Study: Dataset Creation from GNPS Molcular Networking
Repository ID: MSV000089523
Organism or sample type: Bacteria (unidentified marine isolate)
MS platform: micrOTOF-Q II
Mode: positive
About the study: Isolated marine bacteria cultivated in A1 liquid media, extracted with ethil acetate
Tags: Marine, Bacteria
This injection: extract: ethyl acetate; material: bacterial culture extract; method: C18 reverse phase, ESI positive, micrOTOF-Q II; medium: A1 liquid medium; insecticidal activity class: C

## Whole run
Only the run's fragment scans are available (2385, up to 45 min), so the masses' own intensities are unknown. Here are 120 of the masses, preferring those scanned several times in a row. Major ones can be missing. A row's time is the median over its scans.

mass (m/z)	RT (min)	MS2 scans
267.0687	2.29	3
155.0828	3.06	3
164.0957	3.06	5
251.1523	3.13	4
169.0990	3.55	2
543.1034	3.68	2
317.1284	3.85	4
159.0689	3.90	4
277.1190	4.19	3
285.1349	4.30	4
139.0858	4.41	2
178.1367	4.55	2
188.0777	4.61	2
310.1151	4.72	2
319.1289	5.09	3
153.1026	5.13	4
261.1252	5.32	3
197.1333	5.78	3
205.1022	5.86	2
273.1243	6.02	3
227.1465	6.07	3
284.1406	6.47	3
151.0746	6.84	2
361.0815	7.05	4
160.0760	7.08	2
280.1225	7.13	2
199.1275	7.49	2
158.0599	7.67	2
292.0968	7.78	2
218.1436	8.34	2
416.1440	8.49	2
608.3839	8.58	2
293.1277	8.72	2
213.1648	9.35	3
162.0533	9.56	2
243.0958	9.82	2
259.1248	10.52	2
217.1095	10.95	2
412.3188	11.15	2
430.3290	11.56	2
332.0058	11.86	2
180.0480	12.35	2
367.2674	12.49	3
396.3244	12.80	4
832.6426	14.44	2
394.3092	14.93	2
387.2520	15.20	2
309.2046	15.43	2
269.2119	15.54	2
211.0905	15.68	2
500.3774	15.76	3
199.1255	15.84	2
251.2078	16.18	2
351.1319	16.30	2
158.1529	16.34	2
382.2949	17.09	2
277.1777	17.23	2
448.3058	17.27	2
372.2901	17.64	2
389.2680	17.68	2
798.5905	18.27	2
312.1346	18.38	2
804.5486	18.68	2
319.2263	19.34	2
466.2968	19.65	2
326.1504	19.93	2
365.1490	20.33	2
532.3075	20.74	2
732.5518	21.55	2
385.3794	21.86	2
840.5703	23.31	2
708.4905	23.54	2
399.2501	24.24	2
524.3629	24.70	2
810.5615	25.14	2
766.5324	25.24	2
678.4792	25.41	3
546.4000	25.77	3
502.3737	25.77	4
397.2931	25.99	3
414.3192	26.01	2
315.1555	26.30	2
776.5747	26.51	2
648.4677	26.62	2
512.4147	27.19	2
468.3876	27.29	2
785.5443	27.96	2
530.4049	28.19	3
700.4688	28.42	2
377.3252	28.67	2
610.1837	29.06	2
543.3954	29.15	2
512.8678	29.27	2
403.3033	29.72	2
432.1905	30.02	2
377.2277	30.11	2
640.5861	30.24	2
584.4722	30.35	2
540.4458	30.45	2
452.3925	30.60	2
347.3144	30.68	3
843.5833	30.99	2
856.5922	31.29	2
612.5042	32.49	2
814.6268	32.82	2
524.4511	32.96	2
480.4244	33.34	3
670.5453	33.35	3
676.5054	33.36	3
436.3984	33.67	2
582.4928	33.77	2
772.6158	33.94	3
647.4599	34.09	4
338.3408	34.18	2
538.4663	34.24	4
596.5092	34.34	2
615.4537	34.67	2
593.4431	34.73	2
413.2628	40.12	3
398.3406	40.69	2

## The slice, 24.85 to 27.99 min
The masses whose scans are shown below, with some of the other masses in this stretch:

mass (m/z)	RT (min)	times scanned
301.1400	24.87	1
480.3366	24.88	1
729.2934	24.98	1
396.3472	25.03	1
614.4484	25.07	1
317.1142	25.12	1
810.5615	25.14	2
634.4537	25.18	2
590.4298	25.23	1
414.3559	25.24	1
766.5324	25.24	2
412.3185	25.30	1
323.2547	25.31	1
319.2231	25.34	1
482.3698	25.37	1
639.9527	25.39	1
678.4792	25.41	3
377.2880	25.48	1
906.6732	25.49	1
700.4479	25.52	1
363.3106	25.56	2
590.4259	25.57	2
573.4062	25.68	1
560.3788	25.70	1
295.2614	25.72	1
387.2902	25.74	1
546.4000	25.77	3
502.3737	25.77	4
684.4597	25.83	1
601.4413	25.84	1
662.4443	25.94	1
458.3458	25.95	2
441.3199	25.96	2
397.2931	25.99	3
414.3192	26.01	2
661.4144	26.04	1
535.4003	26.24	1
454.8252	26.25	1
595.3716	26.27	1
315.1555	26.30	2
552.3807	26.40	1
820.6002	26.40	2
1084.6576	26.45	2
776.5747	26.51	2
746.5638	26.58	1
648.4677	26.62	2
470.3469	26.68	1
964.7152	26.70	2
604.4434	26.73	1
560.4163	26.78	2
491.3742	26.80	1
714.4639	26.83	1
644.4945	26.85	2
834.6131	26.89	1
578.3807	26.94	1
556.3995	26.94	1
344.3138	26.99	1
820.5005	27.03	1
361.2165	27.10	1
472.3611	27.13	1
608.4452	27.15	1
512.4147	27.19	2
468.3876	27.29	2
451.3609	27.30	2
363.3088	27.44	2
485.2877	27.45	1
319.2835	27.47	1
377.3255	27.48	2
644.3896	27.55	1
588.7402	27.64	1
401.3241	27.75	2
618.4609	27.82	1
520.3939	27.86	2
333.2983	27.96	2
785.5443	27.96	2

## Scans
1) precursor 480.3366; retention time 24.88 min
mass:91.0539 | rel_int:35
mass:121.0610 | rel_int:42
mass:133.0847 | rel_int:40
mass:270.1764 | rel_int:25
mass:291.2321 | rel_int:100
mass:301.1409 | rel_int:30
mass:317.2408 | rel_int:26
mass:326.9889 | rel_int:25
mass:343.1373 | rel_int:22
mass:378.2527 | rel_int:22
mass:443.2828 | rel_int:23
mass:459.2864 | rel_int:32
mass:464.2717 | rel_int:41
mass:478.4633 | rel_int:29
By mass alone: 91.0539 C7H7+. No formula scored well. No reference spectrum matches.

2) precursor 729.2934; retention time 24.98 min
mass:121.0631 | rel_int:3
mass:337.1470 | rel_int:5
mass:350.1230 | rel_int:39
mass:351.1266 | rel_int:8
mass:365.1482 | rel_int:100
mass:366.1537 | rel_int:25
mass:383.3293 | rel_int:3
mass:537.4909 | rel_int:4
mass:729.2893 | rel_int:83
The ion at 365.1482 would be the monomer if this is a proton-bound dimer. Candidate ion formulas, none certain: C29H49N2O19+, score 0.10. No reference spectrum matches.

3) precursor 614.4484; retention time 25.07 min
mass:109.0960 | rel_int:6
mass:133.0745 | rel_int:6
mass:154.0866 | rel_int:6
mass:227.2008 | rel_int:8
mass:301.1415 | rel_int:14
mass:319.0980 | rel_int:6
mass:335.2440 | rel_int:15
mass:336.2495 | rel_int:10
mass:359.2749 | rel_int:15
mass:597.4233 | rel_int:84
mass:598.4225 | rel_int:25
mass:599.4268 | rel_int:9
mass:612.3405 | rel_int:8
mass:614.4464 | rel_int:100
By mass alone: 154.0866 C8H12NO2+. Candidate ion formulas, none certain: C36H60N3O5+, score 0.24. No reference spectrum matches.

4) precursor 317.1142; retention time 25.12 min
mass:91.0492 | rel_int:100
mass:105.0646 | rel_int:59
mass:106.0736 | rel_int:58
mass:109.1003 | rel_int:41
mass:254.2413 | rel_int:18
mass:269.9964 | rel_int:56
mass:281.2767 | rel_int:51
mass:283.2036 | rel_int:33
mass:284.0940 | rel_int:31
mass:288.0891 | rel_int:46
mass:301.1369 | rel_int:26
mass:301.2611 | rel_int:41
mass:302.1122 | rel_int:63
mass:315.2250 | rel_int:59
By mass alone: 109.1003 C8H13+, 105.0646 C3H9N2O2+. No formula scored well. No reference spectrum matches.

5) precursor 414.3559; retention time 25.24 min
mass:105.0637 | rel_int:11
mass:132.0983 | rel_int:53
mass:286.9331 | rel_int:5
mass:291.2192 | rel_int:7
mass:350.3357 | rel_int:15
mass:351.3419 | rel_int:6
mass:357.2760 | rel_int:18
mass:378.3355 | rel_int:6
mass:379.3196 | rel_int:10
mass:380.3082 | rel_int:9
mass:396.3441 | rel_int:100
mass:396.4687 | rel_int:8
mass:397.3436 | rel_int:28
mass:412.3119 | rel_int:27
Ion formula probably C24H48NO4+.

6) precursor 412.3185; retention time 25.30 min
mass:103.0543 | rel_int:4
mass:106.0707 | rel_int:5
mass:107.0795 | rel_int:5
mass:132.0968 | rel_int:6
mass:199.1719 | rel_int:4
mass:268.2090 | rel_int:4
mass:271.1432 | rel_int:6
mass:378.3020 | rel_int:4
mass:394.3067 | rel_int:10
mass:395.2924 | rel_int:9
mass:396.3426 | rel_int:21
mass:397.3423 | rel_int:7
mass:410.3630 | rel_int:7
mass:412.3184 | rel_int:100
Precursor loses H2O to 394.3067. By mass alone: 103.0543 C8H7+. No formula scored well. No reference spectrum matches.

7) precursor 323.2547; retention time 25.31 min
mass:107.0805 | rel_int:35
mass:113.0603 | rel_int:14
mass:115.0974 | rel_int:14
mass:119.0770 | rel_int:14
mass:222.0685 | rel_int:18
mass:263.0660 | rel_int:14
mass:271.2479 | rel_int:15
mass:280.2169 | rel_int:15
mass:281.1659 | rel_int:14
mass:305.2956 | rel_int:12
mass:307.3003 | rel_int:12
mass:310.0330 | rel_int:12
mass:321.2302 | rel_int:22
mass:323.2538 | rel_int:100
By mass alone: 113.0603 C6H9O2+, 107.0805 C3H11N2O2+. No formula scored well. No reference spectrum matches.

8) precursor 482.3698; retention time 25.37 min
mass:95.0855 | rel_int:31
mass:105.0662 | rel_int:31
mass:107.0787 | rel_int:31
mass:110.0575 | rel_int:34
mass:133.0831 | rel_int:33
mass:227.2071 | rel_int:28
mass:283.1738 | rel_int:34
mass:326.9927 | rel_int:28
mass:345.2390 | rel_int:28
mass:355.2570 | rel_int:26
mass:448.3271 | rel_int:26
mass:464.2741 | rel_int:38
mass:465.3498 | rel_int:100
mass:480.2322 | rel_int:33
By mass alone: 95.0855 C7H11+. No formula scored well. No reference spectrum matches.

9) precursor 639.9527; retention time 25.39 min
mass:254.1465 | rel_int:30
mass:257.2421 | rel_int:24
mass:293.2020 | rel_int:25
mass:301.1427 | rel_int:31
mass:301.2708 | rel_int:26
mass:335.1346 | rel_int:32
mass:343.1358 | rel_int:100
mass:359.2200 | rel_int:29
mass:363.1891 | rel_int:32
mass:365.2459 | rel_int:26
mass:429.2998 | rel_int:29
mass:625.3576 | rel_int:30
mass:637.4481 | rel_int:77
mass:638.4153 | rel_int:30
No formula scored well. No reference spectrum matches.

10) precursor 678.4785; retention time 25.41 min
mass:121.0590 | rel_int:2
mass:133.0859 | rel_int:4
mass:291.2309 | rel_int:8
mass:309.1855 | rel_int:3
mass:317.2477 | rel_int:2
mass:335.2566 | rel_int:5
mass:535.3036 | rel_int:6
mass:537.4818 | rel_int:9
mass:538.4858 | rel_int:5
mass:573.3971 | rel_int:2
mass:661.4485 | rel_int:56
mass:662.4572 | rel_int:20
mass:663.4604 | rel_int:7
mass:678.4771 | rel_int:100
C35H68NO11+; most likely C35H64O11 as [M+NH4]+. No structure assigned. Confidence 0.91.
Possible structures for C35H64O11 [M+NH4]+ (probability): 0.49 CCCCCCCCCc1ccc(OCCOCCOCCOCCOCCOCCOCCOCCOCCOCCO)cc1; 0.04 CC(C)CCCCCCc1ccc(OCCOCCOCCOCCOCCOCCOCCOCCOCCOCCO)cc1; 0.04 CCCCCCCCCc1ccccc1OCCOCCOCCOCCOCCOCCOCCOCCOCCOCCO; 0.04 CC(C)C(C)CC(C)(C)c1ccc(OCCOCCOCCOCCOCCOCCOCCOCCOCCOCCO)cc1; 0.04 CCCCCCC(C)(C)c1ccc(OCCOCCOCCOCCOCCOCCOCCOCCOCCOCCO)cc1; 0.35 none of these
Assigned peaks: 133.0859 C6H13O3+; 291.2309 C19H31O2+; 309.1855 C21H25O2+; 335.2566 C21H35O3+; 537.4818 C34H65O4+; 573.3971 C31H57O9+; 661.4485 C35H65O11+ (loss of NH3); 678.4771 precursor

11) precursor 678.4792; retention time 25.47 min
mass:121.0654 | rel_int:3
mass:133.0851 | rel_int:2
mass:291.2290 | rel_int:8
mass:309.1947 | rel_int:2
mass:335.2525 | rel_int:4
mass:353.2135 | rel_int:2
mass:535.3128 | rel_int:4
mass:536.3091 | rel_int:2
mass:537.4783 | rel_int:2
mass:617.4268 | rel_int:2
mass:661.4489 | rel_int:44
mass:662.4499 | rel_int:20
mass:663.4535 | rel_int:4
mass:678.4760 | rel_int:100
C35H68NO11+; most likely C35H64O11 as [M+NH4]+. No structure assigned. Confidence 0.93.
Possible structures for C35H64O11 [M+NH4]+ (probability): 0.49 CCCCCCCCCc1ccc(OCCOCCOCCOCCOCCOCCOCCOCCOCCOCCO)cc1; 0.04 CC(C)CCCCCCc1ccc(OCCOCCOCCOCCOCCOCCOCCOCCOCCOCCO)cc1; 0.04 CCCCCCCCCc1ccccc1OCCOCCOCCOCCOCCOCCOCCOCCOCCOCCO; 0.04 CC(C)C(C)CC(C)(C)c1ccc(OCCOCCOCCOCCOCCOCCOCCOCCOCCOCCO)cc1; 0.04 CCCCCCC(C)(C)c1ccc(OCCOCCOCCOCCOCCOCCOCCOCCOCCOCCO)cc1; 0.35 none of these
Assigned peaks: 121.0654 C8H9O+; 133.0851 C6H13O3+; 291.2290 C19H31O2+; 353.2135 C16H33O8+; 535.3128 C26H47O11+; 617.4268 C33H61O10+ (loss of C2H7NO); 661.4489 C35H65O11+ (loss of NH3); 678.4760 precursor

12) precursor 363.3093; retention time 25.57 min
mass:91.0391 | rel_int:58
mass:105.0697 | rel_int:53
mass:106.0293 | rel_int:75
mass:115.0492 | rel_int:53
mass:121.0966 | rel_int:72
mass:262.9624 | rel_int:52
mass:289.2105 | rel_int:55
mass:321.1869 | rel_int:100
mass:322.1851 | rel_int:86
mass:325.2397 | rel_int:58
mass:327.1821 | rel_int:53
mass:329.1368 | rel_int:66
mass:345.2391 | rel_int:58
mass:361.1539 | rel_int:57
By mass alone: 115.0492 C4H7N2O2+, 105.0697 C8H9+, 91.0391 C3H7O3+. No formula scored well. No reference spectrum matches.

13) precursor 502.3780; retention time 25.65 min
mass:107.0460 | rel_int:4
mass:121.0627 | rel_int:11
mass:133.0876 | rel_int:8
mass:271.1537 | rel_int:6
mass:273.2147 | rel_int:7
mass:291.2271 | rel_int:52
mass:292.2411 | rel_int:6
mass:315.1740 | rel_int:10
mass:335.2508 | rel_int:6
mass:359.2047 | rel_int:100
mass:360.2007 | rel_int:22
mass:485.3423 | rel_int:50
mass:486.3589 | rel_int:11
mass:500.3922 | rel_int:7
Ion formula C27H52NO7+; adduct and structure open. Confidence 0.95.
Assigned peaks: 271.1537 C14H23O5+; 359.2047 C18H31O7+; 360.2007 C17H30NO7+; 485.3423 C27H49O7+ (loss of NH3)

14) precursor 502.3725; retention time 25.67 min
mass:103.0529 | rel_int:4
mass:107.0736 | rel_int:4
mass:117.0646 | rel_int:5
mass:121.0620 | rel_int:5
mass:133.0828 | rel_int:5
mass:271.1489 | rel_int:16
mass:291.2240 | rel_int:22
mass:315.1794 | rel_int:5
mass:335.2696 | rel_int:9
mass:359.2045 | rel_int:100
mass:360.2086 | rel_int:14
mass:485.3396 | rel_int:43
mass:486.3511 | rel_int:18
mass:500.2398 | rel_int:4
C27H52NO7+; most likely C27H48O7 as [M+NH4]+. No structure assigned. Confidence 0.91.
Possible structures for C27H48O7 [M+NH4]+ (probability): 0.16 CCCCCCC(C)(C)c1ccc(OCCOCCOCCOCCOCCOCCO)cc1; 0.04 CCCCCCCCCc1ccc(OCCOCCOCCOCCOCCOCCO)cc1; 0.80 none of these
Assigned peaks: 103.0529 C8H7+; 315.1794 C16H27O6+; 359.2045 C18H31O7+

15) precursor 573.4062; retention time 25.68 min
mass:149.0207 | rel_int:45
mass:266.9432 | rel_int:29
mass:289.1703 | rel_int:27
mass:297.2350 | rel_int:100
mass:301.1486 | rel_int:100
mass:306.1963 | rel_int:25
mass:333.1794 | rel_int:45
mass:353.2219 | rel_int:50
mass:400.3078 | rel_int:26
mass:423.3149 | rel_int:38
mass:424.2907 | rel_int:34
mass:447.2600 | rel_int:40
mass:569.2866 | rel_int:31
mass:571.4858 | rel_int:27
No formula scored well. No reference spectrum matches.

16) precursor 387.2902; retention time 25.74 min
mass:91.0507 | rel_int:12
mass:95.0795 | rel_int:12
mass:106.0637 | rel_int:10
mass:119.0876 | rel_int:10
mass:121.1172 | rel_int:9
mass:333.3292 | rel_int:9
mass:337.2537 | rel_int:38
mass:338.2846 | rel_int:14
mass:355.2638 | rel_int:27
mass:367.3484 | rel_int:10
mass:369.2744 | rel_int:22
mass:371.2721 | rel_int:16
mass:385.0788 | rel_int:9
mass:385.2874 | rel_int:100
Ion formula probably C25H39O3+.

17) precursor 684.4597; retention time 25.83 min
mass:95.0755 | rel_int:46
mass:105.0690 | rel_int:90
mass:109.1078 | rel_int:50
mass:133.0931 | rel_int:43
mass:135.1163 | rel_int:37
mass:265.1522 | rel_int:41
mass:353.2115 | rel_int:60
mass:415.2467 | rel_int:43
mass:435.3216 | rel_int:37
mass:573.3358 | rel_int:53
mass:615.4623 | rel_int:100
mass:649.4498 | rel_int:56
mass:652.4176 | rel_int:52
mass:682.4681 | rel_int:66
By mass alone: 135.1163 C10H15+, 105.0690 C8H9+. No formula scored well. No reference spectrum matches.

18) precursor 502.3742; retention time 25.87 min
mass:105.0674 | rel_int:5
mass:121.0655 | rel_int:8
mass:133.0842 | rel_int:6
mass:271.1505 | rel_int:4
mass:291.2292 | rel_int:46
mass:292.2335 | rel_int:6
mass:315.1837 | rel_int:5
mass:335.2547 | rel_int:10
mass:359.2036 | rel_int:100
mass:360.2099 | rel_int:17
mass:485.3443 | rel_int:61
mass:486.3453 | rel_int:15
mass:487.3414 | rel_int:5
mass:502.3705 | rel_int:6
C27H52NO7+; most likely C27H48O7 as [M+NH4]+. No structure assigned. Confidence 0.95.
Possible structures for C27H48O7 [M+NH4]+ (probability): 0.16 CCCCCCC(C)(C)c1ccc(OCCOCCOCCOCCOCCOCCO)cc1; 0.04 CCCCCCCCCc1ccc(OCCOCCOCCOCCOCCOCCO)cc1; 0.80 none of these
Assigned peaks: 359.2036 C18H31O7+; 485.3443 C27H49O7+ (loss of NH3); 502.3705 precursor

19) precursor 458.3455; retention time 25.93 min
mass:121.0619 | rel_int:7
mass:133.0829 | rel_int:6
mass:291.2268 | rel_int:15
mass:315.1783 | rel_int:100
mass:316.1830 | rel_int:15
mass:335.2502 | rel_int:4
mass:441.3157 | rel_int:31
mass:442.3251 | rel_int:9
C25H48NO6+; most likely C25H44O6 as [M+NH4]+. No structure assigned. Confidence 0.93.
Possible structures for C25H44O6 [M+NH4]+ (probability): 0.26 CCCCCCC(C)(C)c1ccc(OCCOCCOCCOCCOCCO)cc1; 0.11 CCCCCCCCCc1ccc(OCCOCCOCCOCCOCCO)cc1; 0.04 CCCCCC(C)(CC)c1ccc(OCCOCCOCCOCCOCCO)cc1; 0.59 none of these
Assigned peaks: 315.1783 C16H27O6+; 441.3157 C25H45O6+ (loss of NH3)

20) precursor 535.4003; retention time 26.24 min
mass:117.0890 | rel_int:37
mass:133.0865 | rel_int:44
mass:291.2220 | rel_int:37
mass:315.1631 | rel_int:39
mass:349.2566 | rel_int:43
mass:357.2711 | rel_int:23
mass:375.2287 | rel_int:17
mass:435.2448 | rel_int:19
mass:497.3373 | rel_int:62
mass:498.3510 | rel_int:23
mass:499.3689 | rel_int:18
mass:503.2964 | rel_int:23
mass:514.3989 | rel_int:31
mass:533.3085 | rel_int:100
No formula scored well. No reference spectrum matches.

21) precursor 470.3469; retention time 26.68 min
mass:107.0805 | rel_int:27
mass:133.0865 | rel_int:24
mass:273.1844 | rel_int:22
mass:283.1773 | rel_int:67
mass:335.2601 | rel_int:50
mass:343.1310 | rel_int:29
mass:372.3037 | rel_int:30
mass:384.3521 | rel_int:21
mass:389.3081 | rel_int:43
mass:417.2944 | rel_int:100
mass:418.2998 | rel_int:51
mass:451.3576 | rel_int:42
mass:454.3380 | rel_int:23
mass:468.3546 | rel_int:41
Ion formula probably C26H48NO6+. Much of the strong signal is not assigned to this ion.

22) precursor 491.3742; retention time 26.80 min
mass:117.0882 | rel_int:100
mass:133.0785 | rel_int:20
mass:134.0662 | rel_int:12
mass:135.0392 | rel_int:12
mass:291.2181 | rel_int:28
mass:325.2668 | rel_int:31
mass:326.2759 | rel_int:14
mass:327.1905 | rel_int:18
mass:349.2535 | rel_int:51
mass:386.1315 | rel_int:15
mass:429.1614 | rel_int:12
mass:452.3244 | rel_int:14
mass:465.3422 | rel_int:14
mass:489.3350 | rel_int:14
No formula scored well. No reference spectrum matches.

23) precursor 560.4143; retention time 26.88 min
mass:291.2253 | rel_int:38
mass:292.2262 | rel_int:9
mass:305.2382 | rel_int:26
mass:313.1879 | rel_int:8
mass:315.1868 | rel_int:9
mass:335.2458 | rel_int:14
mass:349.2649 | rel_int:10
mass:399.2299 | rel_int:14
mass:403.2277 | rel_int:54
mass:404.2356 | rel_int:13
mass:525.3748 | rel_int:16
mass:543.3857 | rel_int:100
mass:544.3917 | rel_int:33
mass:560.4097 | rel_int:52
C30H58NO8+; most likely C30H54O8 as [M+NH4]+. No structure assigned. Confidence 0.73.
Assigned peaks: 403.2277 C20H35O8+; 525.3748 C30H53O7+ (loss of H2O + NH3); 543.3857 C30H55O8+ (loss of NH3); 560.4097 precursor

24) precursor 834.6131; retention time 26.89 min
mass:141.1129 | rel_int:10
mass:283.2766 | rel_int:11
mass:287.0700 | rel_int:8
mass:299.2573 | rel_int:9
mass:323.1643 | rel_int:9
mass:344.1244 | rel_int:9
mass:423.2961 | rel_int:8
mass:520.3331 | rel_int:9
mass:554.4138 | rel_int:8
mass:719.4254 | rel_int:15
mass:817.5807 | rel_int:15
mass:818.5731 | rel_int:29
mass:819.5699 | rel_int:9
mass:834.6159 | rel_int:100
Precursor loses NH3 to 817.5807. No formula scored well. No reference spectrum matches.

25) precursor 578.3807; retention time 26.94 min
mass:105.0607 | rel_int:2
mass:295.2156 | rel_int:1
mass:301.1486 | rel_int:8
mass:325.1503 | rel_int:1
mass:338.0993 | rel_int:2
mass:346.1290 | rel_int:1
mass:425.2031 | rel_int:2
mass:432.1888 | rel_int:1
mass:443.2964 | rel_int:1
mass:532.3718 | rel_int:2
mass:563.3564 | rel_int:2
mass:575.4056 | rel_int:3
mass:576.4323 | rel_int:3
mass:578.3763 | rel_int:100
Precursor loses CH2O2 to 532.3718. No formula scored well. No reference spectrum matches.

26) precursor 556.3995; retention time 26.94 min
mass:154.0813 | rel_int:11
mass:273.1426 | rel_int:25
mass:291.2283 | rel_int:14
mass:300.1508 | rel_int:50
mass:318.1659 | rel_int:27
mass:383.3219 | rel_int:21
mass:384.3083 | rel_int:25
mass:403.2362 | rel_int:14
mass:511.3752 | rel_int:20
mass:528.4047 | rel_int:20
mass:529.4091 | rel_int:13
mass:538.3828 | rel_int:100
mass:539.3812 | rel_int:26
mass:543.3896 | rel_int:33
Precursor loses CO to 528.4047, CH3NO to 511.3752. No formula scored well. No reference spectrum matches.

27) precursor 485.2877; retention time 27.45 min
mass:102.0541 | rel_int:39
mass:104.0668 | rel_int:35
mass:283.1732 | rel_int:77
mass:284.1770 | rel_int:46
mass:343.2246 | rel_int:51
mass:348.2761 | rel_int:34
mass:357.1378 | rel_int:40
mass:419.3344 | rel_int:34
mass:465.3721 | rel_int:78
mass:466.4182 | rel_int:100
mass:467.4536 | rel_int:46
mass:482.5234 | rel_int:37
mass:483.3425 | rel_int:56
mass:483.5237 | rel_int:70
By mass alone: 102.0541 C4H8NO2+. No formula scored well. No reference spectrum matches.

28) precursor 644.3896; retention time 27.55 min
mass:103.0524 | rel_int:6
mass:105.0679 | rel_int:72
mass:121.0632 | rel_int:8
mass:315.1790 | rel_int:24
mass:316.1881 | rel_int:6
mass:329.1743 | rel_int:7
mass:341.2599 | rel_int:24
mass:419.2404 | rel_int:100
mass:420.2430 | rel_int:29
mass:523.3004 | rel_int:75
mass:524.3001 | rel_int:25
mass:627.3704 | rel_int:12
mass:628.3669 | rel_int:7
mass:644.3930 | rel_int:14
Candidate ion formulas, none certain: C31H60NNaO9P+, score 0.14. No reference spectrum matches.

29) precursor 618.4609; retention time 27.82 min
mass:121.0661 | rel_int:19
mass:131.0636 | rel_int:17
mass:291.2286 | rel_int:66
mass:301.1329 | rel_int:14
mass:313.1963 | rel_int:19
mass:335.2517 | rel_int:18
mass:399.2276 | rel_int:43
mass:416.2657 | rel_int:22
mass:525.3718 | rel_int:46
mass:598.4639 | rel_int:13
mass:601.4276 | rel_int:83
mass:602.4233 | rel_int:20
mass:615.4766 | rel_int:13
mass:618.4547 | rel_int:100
Ion formula probably C33H64NO9+. This scan alone may not settle the call.

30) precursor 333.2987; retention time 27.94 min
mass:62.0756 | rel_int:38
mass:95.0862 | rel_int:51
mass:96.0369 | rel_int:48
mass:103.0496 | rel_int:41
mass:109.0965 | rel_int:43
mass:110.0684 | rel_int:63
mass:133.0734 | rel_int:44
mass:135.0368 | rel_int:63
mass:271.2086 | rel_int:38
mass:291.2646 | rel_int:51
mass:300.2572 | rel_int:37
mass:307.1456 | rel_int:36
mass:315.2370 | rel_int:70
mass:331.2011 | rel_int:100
By mass alone: 95.0862 C7H11+. No formula scored well. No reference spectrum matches.

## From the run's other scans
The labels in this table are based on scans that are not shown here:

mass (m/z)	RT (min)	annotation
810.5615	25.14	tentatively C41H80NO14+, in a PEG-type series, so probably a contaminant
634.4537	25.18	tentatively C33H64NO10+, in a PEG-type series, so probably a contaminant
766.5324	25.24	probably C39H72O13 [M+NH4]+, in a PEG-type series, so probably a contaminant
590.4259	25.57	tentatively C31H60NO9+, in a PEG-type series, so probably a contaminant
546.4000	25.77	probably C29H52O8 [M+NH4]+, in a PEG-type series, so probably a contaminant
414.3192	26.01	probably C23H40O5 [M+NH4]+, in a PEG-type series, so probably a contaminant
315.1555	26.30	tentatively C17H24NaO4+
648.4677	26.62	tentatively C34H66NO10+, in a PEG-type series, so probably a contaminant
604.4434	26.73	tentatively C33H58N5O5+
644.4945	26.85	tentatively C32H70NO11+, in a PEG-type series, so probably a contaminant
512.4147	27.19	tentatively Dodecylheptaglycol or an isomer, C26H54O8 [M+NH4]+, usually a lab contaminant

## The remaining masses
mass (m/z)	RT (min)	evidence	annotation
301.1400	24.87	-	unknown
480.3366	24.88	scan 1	unknown
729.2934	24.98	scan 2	unknown
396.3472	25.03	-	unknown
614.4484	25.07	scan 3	unknown
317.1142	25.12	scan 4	unknown
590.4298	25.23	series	probably an ethoxylated polymer, one of a series 44.026 Da apart in neutral mass
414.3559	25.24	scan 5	tentatively C24H48NO4+
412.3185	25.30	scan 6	unknown
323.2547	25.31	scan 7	unknown
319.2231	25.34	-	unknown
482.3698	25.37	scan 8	unknown
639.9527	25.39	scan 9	unknown
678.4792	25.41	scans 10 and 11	probably C35H64O11 [M+NH4]+, in a PEG-type series, so probably a contaminant
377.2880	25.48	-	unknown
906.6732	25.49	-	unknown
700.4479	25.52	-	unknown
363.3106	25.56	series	probably an ethoxylated polymer, one of a series 44.026 Da apart in neutral mass
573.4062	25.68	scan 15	unknown
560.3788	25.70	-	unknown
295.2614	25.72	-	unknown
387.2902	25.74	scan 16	tentatively C25H39O3+
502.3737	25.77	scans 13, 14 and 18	probably C27H48O7 [M+NH4]+, in a PEG-type series, so probably a contaminant
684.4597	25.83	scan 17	unknown
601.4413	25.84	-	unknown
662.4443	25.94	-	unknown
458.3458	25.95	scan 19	probably C25H44O6 [M+NH4]+, in a PEG-type series, so probably a contaminant
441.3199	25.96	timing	probably [M+H]+ of the molecule that gives 458.3458 (C25H44O6), in a PEG-type series, so probably a contaminant
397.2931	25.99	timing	probably [M+H]+ of the molecule that gives 414.3192 (C23H40O5), in a PEG-type series, so probably a contaminant
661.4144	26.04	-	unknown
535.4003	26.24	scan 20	unknown
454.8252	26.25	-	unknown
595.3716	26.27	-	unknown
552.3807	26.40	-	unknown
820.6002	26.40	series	probably an ethoxylated polymer, one of a series 44.026 Da apart in neutral mass
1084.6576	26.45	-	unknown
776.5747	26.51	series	probably an ethoxylated polymer, one of a series 44.026 Da apart in neutral mass
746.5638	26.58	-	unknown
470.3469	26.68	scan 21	tentatively C26H48NO6+ (the spectrum may be mixed)
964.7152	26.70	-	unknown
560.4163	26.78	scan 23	probably C30H54O8 [M+NH4]+, in a PEG-type series, so probably a contaminant
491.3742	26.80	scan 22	unknown
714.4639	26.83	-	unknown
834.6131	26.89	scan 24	unknown
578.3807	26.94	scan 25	unknown
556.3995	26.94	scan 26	unknown
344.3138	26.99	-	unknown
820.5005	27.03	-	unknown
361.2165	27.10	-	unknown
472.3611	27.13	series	probably an ethoxylated polymer, one of a series 44.026 Da apart in neutral mass
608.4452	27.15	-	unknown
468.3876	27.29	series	probably an ethoxylated polymer, one of a series 44.026 Da apart in neutral mass
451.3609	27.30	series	probably an ethoxylated polymer, one of a series 44.026 Da apart in neutral mass
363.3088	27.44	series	probably an ethoxylated polymer, one of a series 44.026 Da apart in neutral mass
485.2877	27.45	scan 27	unknown
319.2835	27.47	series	probably an ethoxylated polymer, one of a series 44.026 Da apart in neutral mass
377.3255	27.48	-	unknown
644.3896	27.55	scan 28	unknown
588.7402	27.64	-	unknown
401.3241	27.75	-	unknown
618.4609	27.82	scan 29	tentatively C33H64NO9+
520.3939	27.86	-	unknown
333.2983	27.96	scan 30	unknown
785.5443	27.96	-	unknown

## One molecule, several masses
- At 25.95 min, 2 masses probably come from one molecule, C25H44O6, in a PEG-type series, so probably a contaminant: 458.3458 [M+NH4]+ and 441.3199 [M+H]+.
- At 26.01 min, 2 masses probably come from one molecule, C23H40O5, in a PEG-type series, so probably a contaminant: 414.3192 [M+NH4]+ and 397.2931 [M+H]+.